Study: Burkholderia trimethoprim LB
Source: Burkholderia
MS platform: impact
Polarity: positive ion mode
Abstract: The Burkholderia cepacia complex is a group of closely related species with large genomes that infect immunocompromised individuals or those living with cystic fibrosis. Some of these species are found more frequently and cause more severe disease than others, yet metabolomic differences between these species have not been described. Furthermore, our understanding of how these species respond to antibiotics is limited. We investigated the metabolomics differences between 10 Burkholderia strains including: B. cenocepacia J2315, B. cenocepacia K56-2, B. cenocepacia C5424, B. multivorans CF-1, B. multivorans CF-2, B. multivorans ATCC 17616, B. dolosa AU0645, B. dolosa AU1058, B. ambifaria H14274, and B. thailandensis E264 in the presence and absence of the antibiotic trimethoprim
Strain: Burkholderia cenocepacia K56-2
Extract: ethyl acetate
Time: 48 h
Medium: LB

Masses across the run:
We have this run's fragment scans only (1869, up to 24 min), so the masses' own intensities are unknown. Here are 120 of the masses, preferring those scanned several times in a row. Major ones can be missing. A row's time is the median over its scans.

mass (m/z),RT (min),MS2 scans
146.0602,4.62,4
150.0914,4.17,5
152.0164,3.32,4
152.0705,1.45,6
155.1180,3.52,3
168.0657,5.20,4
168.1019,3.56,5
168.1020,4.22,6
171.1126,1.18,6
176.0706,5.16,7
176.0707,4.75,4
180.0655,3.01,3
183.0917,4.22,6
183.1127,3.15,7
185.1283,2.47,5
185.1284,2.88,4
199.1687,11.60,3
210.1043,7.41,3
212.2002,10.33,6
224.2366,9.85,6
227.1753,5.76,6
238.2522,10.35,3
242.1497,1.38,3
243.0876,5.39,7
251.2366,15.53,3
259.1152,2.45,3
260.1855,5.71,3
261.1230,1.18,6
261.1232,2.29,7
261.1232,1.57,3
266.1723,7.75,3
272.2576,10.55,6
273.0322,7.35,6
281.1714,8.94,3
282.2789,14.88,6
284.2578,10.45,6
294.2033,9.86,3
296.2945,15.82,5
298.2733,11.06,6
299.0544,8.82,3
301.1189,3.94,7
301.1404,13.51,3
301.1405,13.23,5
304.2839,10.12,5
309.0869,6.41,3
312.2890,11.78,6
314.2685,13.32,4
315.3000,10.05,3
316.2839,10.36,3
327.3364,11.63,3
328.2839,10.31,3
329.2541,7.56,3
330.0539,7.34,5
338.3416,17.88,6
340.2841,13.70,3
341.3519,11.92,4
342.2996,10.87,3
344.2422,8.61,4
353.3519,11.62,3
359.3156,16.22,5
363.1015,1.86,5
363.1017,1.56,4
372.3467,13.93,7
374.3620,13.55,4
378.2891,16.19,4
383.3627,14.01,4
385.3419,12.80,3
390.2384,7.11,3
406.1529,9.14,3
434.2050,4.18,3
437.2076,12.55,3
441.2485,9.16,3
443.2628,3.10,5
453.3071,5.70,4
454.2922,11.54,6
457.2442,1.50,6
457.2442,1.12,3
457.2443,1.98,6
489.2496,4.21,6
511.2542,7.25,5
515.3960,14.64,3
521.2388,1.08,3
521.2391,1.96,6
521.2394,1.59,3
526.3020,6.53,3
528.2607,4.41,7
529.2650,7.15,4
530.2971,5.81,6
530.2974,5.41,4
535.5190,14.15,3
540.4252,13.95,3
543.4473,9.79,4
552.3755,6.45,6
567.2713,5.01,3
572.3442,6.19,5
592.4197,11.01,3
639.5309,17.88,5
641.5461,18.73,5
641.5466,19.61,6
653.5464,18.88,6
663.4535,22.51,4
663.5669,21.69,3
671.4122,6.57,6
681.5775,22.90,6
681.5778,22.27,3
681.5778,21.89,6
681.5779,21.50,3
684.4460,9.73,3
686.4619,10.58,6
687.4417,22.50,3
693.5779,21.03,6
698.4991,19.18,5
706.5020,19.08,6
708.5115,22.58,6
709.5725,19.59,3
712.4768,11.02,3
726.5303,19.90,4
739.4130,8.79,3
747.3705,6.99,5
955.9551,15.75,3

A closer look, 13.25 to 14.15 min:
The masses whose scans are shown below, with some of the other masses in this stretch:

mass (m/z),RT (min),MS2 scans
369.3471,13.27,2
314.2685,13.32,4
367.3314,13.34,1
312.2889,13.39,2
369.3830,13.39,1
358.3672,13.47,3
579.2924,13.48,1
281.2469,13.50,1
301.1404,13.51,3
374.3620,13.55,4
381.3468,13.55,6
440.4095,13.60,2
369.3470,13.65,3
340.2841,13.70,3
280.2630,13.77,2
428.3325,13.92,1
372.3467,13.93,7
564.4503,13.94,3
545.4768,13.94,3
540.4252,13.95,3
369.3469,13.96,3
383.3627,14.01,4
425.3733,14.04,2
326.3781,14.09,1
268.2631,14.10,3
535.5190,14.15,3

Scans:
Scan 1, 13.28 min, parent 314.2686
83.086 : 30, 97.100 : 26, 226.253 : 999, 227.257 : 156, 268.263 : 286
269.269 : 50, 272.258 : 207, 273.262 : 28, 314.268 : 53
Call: [M+H]+ of C18H35NO3; a weak lead is 2-acetamidohexadecanoic acid, CCCCCCCCCCCCCCC(NC(C)=O)C(=O)O or something close to it.
Assigned peaks: m/z 226.253 C15H32N+ (loss of C3H4O3); m/z 268.263 C17H34NO+ (loss of CH2O2); m/z 272.258 C16H34NO2+ (loss of C2H2O); m/z 314.268 C18H36NO3+ (precursor)

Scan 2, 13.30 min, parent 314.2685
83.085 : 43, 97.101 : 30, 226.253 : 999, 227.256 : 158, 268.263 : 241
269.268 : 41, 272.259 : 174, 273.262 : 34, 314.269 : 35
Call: [M+H]+ of C18H35NO3; a weak lead is 2-acetamidohexadecanoic acid, CCCCCCCCCCCCCCC(NC(C)=O)C(=O)O or something close to it.
Assigned peaks: m/z 83.085 C6H11+; m/z 226.253 C15H32N+ (loss of C3H4O3); m/z 268.263 C17H34NO+ (loss of CH2O2); m/z 272.259 C16H34NO2+ (loss of C2H2O); m/z 314.269 C18H36NO3+ (precursor)

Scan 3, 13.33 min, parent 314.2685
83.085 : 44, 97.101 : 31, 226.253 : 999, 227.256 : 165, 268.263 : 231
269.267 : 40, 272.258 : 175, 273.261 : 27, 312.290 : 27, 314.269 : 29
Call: [M+H]+ of C18H35NO3; a weak lead is 2-acetamidohexadecanoic acid, CCCCCCCCCCCCCCC(NC(C)=O)C(=O)O or something close to it.
Assigned peaks: m/z 83.085 C6H11+; m/z 226.253 C15H32N+ (loss of C3H4O3); m/z 268.263 C17H34NO+ (loss of CH2O2); m/z 272.258 C16H34NO2+ (loss of C2H2O); m/z 314.269 C18H36NO3+ (precursor)

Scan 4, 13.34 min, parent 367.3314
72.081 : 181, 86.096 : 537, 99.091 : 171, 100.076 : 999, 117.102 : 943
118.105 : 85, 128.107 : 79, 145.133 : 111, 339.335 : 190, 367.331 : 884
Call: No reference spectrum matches. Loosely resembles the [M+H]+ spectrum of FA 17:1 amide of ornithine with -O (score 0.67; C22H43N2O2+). Formula candidates: C22H43N2O2+ 0.86. If right, neutral C22H42N2O2, [M+H]+. Under C22H43N2O2+: fragment formulas: 339.335 C21H43N2O+, 145.133 C7H17N2O+, 128.107 C7H14NO+, 117.102 C5H13N2O+, 100.076 C5H10NO+, 99.091 C5H11N2+, 86.096 C5H12N+, 72.081 C4H10N+.

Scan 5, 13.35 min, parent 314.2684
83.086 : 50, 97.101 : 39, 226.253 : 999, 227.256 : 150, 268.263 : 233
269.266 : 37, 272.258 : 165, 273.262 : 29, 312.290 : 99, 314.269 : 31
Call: [M+H]+ of C18H35NO3; a weak lead is 2-acetamidohexadecanoic acid, CCCCCCCCCCCCCCC(NC(C)=O)C(=O)O or something close to it. Class: Carboxylic acids and derivatives.
Assigned peaks: m/z 83.086 C6H11+; m/z 226.253 C15H32N+ (loss of C3H4O3); m/z 268.263 C17H34NO+ (loss of CH2O2); m/z 272.258 C16H34NO2+ (loss of C2H2O); m/z 314.269 C18H36NO3+ (precursor)

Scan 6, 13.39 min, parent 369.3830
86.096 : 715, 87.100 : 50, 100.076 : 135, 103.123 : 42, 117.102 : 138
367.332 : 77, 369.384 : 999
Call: Likely formula C23H48N2O ([M+H]+, ion C23H49N2O+).
Assigned peaks: m/z 86.096 C5H12N+; m/z 100.076 C5H10NO+; m/z 103.123 C5H15N2+; m/z 117.102 C5H13N2O+; m/z 369.384 C23H49N2O+ (precursor)

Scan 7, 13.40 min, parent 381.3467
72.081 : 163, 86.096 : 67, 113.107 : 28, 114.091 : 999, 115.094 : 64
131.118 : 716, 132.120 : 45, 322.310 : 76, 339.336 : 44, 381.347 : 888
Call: Tentative composition C23H45N2O2+.
Assigned peaks: m/z 72.081 C4H10N+; m/z 86.096 C5H12N+; m/z 114.091 C6H12NO+; m/z 131.118 C6H15N2O+; m/z 322.310 C21H40NO+ (loss of C2H5NO); m/z 339.336 C21H43N2O+ (loss of C2H2O); m/z 381.347 C23H45N2O2+ (precursor)

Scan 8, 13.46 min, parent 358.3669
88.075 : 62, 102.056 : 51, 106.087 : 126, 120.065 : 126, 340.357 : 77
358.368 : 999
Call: The ion is C22H48NO2+.
Assigned peaks: m/z 340.357 C22H46NO+ (loss of H2O); m/z 358.368 C22H48NO2+ (precursor)

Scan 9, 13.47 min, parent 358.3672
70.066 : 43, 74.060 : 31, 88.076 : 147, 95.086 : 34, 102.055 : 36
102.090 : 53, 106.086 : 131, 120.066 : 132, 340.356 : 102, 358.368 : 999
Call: The ion is C22H48NO2+.
Assigned peaks: m/z 95.086 C7H11+; m/z 340.356 C22H46NO+ (loss of H2O); m/z 358.368 C22H48NO2+ (precursor)

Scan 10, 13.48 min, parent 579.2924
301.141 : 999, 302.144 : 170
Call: The ion is C32H44NaO8+.
Assigned peaks: m/z 301.141 C16H22NaO4+

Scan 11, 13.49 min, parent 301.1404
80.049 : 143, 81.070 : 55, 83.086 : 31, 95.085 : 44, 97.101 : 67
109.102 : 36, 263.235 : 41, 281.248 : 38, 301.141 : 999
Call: Tentative composition C13H21N2O6+. This spectrum alone may not be enough to confirm it.
Assigned peaks: m/z 80.049 C5H6N+; m/z 81.070 C6H9+; m/z 83.086 C6H11+; m/z 95.085 C7H11+; m/z 97.101 C7H13+; m/z 109.102 C8H13+; m/z 301.141 C13H21N2O6+ (precursor)

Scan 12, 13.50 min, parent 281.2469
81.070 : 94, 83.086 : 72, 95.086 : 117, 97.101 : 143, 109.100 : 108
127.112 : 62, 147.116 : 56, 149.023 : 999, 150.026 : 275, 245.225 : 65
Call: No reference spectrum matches. No formula scored well. Fragments with one fitting formula: 109.100 C8H13+, 97.101 C7H13+, 95.086 C7H11+, 83.086 C6H11+, 81.070 C6H9+.

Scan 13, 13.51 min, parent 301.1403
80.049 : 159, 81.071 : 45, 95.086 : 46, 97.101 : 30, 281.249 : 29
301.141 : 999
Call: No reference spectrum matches. Formula candidates: C14H25N2OS2+ 0.20. Fragments with one fitting formula: 97.101 C7H13+, 95.086 C7H11+, 81.071 C6H9+, 80.049 C5H6N+.

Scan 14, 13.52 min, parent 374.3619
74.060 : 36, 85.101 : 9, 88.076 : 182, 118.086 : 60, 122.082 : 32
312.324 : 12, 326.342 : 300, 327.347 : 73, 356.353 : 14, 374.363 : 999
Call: [M+H]+ of C22H47NO3; a weak lead is N,N-bis(2-hydroxyethyl)octadecan-1-amine oxide, CCCCCCCCCCCCCCCCCC[N+]([O-])(CCO)CCO or something close to it.
Assigned peaks: m/z 74.060 C3H8NO+; m/z 88.076 C4H10NO+; m/z 118.086 C5H12NO2+; m/z 122.082 C4H12NO3+; m/z 326.342 C21H44NO+ (loss of CH4O2); m/z 356.353 C22H46NO2+ (loss of H2O); m/z 374.363 C22H48NO3+ (precursor)

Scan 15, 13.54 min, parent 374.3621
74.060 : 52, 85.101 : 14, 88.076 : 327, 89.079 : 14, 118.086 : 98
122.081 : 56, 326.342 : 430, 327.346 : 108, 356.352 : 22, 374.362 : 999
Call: [M+H]+ of C22H47NO3; a weak lead is N,N-bis(2-hydroxyethyl)octadecan-1-amine oxide, CCCCCCCCCCCCCCCCCC[N+]([O-])(CCO)CCO or something close to it.
Assigned peaks: m/z 74.060 C3H8NO+; m/z 88.076 C4H10NO+; m/z 118.086 C5H12NO2+; m/z 122.081 C4H12NO3+; m/z 326.342 C21H44NO+ (loss of CH4O2); m/z 356.352 C22H46NO2+ (loss of H2O); m/z 374.362 C22H48NO3+ (precursor)

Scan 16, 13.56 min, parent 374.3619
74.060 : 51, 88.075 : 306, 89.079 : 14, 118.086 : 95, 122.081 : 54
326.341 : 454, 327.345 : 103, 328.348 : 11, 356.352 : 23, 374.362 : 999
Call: [M+H]+ of C22H47NO3; a weak lead is N,N-bis(2-hydroxyethyl)octadecan-1-amine oxide, CCCCCCCCCCCCCCCCCC[N+]([O-])(CCO)CCO or something close to it.
Assigned peaks: m/z 74.060 C3H8NO+; m/z 88.075 C4H10NO+; m/z 118.086 C5H12NO2+; m/z 122.081 C4H12NO3+; m/z 326.341 C21H44NO+ (loss of CH4O2); m/z 356.352 C22H46NO2+ (loss of H2O); m/z 374.362 C22H48NO3+ (precursor)

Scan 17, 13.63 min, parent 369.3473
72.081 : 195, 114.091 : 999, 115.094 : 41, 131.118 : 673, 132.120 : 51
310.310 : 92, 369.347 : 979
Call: [M+H]+ of C22H44N2O2; a weak lead is CCCCCCCCCCCCCCCC(=O)NCCCCNC(C)=O or something close to it. The candidate was generated in silico. Class: Carboximidic acids and derivatives.
Assigned peaks: m/z 72.081 C4H10N+; m/z 114.091 C6H12NO+; m/z 131.118 C6H15N2O+; m/z 310.310 C20H40NO+ (loss of C2H5NO); m/z 369.347 C22H45N2O2+ (precursor)

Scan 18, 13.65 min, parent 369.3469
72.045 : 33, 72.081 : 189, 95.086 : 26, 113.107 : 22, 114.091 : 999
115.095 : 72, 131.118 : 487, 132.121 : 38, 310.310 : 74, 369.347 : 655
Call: [M+H]+ of C22H44N2O2; a weak lead is CCCCCCCCCCCCCCCC(=O)NCCCCNC(C)=O or something close to it. The candidate was generated in silico.
Assigned peaks: m/z 72.081 C4H10N+; m/z 114.091 C6H12NO+; m/z 131.118 C6H15N2O+; m/z 310.310 C20H40NO+ (loss of C2H5NO); m/z 369.347 C22H45N2O2+ (precursor)

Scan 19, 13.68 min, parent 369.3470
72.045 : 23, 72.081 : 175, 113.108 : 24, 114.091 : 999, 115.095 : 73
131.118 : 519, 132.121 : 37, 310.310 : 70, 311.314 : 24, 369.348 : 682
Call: [M+H]+ of C22H44N2O2; a weak lead is CCCCCCCCCCCCCCCC(=O)NCCCCNC(C)=O or something close to it. The candidate was generated in silico.
Assigned peaks: m/z 72.081 C4H10N+; m/z 114.091 C6H12NO+; m/z 131.118 C6H15N2O+; m/z 310.310 C20H40NO+ (loss of C2H5NO); m/z 369.348 C22H45N2O2+ (precursor)

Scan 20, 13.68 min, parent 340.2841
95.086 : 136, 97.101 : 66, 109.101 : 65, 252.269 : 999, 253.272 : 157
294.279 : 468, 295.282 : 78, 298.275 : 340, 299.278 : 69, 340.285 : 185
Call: [M+H]+ of C20H37NO3; a weak lead is 2-acetamidooctadec-9-enoic acid, CCCCCCCCC=CCCCCCCC(NC(C)=O)C(=O)O or something close to it.
Assigned peaks: m/z 95.086 C7H11+; m/z 97.101 C7H13+; m/z 109.101 C8H13+; m/z 252.269 C17H34N+ (loss of C3H4O3); m/z 294.279 C19H36NO+ (loss of CH2O2); m/z 298.275 C18H36NO2+ (loss of C2H2O); m/z 340.285 C20H38NO3+ (precursor)

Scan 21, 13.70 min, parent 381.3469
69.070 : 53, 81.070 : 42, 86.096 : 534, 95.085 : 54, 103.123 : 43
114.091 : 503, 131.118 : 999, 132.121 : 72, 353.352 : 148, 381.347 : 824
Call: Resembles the [M+H]+ spectrum of FA 17:1 amide of leucine (m/z 382.3316); the precursor differs by +HN -O. 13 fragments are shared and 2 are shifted. So [M+H]+ of C23H44N2O2. Most simply O replaced by NH (such as acid to amide), position undetermined. The link is tentative.
Assigned peaks: m/z 81.070 C6H9+; m/z 86.096 C5H12N+; m/z 95.085 C7H11+; m/z 131.118 C6H15N2O+; m/z 381.347 C23H45N2O2+ (precursor)

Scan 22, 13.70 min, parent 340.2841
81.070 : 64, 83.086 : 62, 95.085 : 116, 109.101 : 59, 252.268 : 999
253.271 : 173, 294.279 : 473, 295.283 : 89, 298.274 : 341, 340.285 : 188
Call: [M+H]+ of C20H37NO3; a weak lead is 2-acetamidooctadec-9-enoic acid, CCCCCCCCC=CCCCCCCC(NC(C)=O)C(=O)O or something close to it.
Assigned peaks: m/z 81.070 C6H9+; m/z 83.086 C6H11+; m/z 95.085 C7H11+; m/z 109.101 C8H13+; m/z 252.268 C17H34N+ (loss of C3H4O3); m/z 294.279 C19H36NO+ (loss of CH2O2); m/z 298.274 C18H36NO2+ (loss of C2H2O); m/z 340.285 C20H38NO3+ (precursor)

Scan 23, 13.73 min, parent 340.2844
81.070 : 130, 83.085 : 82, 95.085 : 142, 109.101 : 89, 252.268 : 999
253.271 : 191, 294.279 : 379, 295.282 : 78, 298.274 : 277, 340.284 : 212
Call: [M+H]+ of C20H37NO3; a weak lead is 2-acetamidooctadec-9-enoic acid, CCCCCCCCC=CCCCCCCC(NC(C)=O)C(=O)O or something close to it.
Assigned peaks: m/z 81.070 C6H9+; m/z 83.085 C6H11+; m/z 95.085 C7H11+; m/z 109.101 C8H13+; m/z 252.268 C17H34N+ (loss of C3H4O3); m/z 294.279 C19H36NO+ (loss of CH2O2); m/z 298.274 C18H36NO2+ (loss of C2H2O); m/z 340.284 C20H38NO3+ (precursor)

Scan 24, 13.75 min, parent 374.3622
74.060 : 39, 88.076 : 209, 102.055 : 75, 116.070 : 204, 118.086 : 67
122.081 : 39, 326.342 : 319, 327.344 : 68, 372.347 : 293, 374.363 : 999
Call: Likely formula C22H47NO3 ([M+H]+, ion C22H48NO3+).
Candidates for C22H47NO3 [M+H]+, with the chance of each: N,N-bis(2-hydroxyethyl)octadecan-1-amine oxide, CCCCCCCCCCCCCCCCCC[N+]([O-])(CCO)CCO 14%; other 86%
Assigned peaks: m/z 74.060 C3H8NO+; m/z 88.076 C4H10NO+; m/z 102.055 C4H8NO2+; m/z 116.070 C5H10NO2+; m/z 118.086 C5H12NO2+; m/z 122.081 C4H12NO3+; m/z 326.342 C21H44NO+ (loss of CH4O2); m/z 374.363 C22H48NO3+ (precursor)

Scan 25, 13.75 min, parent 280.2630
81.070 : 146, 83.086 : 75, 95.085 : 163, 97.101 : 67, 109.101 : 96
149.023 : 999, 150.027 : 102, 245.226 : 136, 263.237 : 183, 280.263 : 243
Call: The ion is C18H34NO+. Much of the strong signal is not assigned to this ion.

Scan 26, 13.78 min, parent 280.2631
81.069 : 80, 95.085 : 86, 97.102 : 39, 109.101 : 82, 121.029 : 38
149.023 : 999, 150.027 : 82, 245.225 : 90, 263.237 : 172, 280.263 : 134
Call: Tentative composition C18H34NO+. Much of the strong signal is not assigned to this ion.

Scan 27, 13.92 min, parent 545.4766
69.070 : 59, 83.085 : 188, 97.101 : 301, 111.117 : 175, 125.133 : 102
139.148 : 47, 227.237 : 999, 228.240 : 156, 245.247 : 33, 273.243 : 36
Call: Tentative composition C32H65O6+. This ion alone may not settle the call.
Assigned peaks: m/z 69.070 C5H9+; m/z 83.085 C6H11+; m/z 97.101 C7H13+; m/z 111.117 C8H15+; m/z 125.133 C9H17+; m/z 139.148 C10H19+; m/z 227.237 C15H31O+

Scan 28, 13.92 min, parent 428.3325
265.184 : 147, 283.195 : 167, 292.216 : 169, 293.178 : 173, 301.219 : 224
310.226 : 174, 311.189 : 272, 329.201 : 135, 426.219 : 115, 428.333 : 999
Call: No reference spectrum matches. No formula scored well.

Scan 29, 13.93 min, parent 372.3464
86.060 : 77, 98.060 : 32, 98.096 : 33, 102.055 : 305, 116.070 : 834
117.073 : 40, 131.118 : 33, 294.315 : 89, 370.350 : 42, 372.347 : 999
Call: Likely formula C22H45NO3 ([M+H]+, ion C22H46NO3+).
Candidates for C22H45NO3 [M+H]+, with the chance of each: CCCCCCCCCCCCCCCCCCNC(C(=O)O)C(C)O 37%; CCCCCCCCCCCCCCCCCC[N+](C)([O-])CCC(=O)O (in silico) 3%; other 60%
Assigned peaks: m/z 86.060 C4H8NO+; m/z 102.055 C4H8NO2+; m/z 116.070 C5H10NO2+; m/z 294.315 C20H40N+ (loss of C2H6O3); m/z 372.347 C22H46NO3+ (precursor)

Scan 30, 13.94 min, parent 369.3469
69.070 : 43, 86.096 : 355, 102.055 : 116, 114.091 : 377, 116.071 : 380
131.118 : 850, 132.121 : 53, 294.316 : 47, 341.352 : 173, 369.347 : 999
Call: Likely formula C22H44N2O2 ([M+H]+, ion C22H45N2O2+).
Candidates for C22H44N2O2 [M+H]+, with the chance of each: N-[(2S)-1-amino-4-methyl-1-oxopentan-2-yl]hexadecanamide, CCCCCCCCCCCCCCCC(=O)NC(CC(C)C)C(N)=O 8%; CCCCCCCCCCCCCCCC(=O)NCCCCCNC=O (in silico) 7%; other 85%
Assigned peaks: m/z 69.070 C5H9+; m/z 86.096 C5H12N+; m/z 102.055 C4H8NO2+; m/z 114.091 C6H12NO+; m/z 116.071 C5H10NO2+; m/z 131.118 C6H15N2O+; m/z 294.316 C20H40N+ (loss of C2H5NO2); m/z 341.352 C21H45N2O+ (loss of CO); m/z 369.347 C22H45N2O2+ (precursor)

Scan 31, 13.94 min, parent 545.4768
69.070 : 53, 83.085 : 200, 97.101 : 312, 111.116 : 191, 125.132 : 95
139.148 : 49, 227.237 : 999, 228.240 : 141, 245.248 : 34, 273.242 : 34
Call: Tentative composition C32H65O6+. This ion alone may not settle the call.
Assigned peaks: m/z 69.070 C5H9+; m/z 83.085 C6H11+; m/z 97.101 C7H13+; m/z 111.116 C8H15+; m/z 125.132 C9H17+; m/z 139.148 C10H19+; m/z 227.237 C15H31O+

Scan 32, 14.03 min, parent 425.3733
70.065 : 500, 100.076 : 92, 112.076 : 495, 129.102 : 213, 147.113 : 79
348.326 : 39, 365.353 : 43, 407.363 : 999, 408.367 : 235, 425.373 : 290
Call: Likely formula C25H48N2O3 ([M+H]+, ion C25H49N2O3+).
Assigned peaks: m/z 70.065 C4H8N+; m/z 100.076 C5H10NO+; m/z 112.076 C6H10NO+; m/z 129.102 C6H13N2O+; m/z 147.113 C6H15N2O2+; m/z 365.353 C23H45N2O+ (loss of C2H4O2); m/z 407.363 C25H47N2O2+ (loss of H2O); m/z 425.373 C25H49N2O3+ (precursor)

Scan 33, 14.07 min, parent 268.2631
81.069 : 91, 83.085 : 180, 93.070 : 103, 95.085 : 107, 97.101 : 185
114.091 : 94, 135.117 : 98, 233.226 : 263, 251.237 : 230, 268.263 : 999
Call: The ion is C17H34NO+.
Assigned peaks: m/z 81.069 C6H9+; m/z 83.085 C6H11+; m/z 93.070 C7H9+; m/z 95.085 C7H11+; m/z 97.101 C7H13+; m/z 114.091 C6H12NO+; m/z 135.117 C10H15+; m/z 233.226 C17H29+ (loss of H2O + NH3); m/z 251.237 C17H31O+ (loss of NH3); m/z 268.263 C17H34NO+ (precursor)

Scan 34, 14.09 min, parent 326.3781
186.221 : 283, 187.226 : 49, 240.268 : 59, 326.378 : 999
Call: Likely Didecyl-dimethylammonium, CCCCCCCCCC[N+](C)(C)CCCCCCCCCC or a close isomer (C22H48N, [M]+). Class: Organonitrogen compounds.
Assigned peaks: m/z 186.221 C12H28N+; m/z 240.268 C16H34N+ (loss of C6H14); m/z 326.378 C22H48N+ (precursor)

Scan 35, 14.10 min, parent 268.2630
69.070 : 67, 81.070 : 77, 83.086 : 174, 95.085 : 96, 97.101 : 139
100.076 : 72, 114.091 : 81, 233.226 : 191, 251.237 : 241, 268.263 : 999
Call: The ion is C17H34NO+.
Assigned peaks: m/z 69.070 C5H9+; m/z 81.070 C6H9+; m/z 83.086 C6H11+; m/z 95.085 C7H11+; m/z 97.101 C7H13+; m/z 100.076 C5H10NO+; m/z 114.091 C6H12NO+; m/z 233.226 C17H29+ (loss of H2O + NH3); m/z 251.237 C17H31O+ (loss of NH3); m/z 268.263 C17H34NO+ (precursor)

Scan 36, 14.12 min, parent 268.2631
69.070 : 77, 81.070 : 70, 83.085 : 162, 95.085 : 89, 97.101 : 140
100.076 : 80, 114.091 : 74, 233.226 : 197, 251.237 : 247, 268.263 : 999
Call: The ion is C17H34NO+.
Assigned peaks: m/z 69.070 C5H9+; m/z 81.070 C6H9+; m/z 83.085 C6H11+; m/z 95.085 C7H11+; m/z 97.101 C7H13+; m/z 100.076 C5H10NO+; m/z 114.091 C6H12NO+; m/z 233.226 C17H29+ (loss of H2O + NH3); m/z 251.237 C17H31O+ (loss of NH3); m/z 268.263 C17H34NO+ (precursor)

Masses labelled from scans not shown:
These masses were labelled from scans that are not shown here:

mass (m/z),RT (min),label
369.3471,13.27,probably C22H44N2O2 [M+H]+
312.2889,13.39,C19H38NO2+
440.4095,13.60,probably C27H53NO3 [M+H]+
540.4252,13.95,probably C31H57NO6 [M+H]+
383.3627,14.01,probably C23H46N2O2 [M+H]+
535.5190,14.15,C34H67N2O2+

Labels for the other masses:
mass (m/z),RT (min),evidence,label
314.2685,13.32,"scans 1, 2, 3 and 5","tentatively 2-acetamidohexadecanoic acid or an isomer, C18H35NO3 [M+H]+"
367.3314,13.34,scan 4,unknown
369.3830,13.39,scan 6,probably C23H48N2O [M+H]+
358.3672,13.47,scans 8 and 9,C22H48NO2+
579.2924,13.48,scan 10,C32H44NaO8+
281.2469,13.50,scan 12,unknown
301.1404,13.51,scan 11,tentatively C13H21N2O6+
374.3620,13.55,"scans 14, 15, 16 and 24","tentatively N,N-bis(2-hydroxyethyl)octadecan-1-amine oxide or an isomer, C22H47NO3 [M+H]+, usually a lab contaminant"
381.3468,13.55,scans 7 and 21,probably C23H44N2O2 [M+H]+
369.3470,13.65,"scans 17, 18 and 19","tentatively CCCCCCCCCCCCCCCC(=O)NCCCCNC(C)=O or an isomer, C22H44N2O2 [M+H]+"
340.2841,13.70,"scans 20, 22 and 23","tentatively 2-acetamidooctadec-9-enoic acid or an isomer, C20H37NO3 [M+H]+"
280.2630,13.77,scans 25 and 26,probably C18H34NO+ (the spectrum may be mixed)
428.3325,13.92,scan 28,unknown
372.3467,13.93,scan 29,probably C22H45NO3 [M+H]+
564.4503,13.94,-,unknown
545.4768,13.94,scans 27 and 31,tentatively C32H65O6+
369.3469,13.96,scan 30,probably C22H44N2O2 [M+H]+
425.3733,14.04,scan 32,probably C25H48N2O3 [M+H]+
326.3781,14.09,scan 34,"likely Didecyl-dimethylammonium or an isomer, C22H48N [M]+, usually a lab contaminant"
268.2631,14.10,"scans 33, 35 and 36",C17H34NO+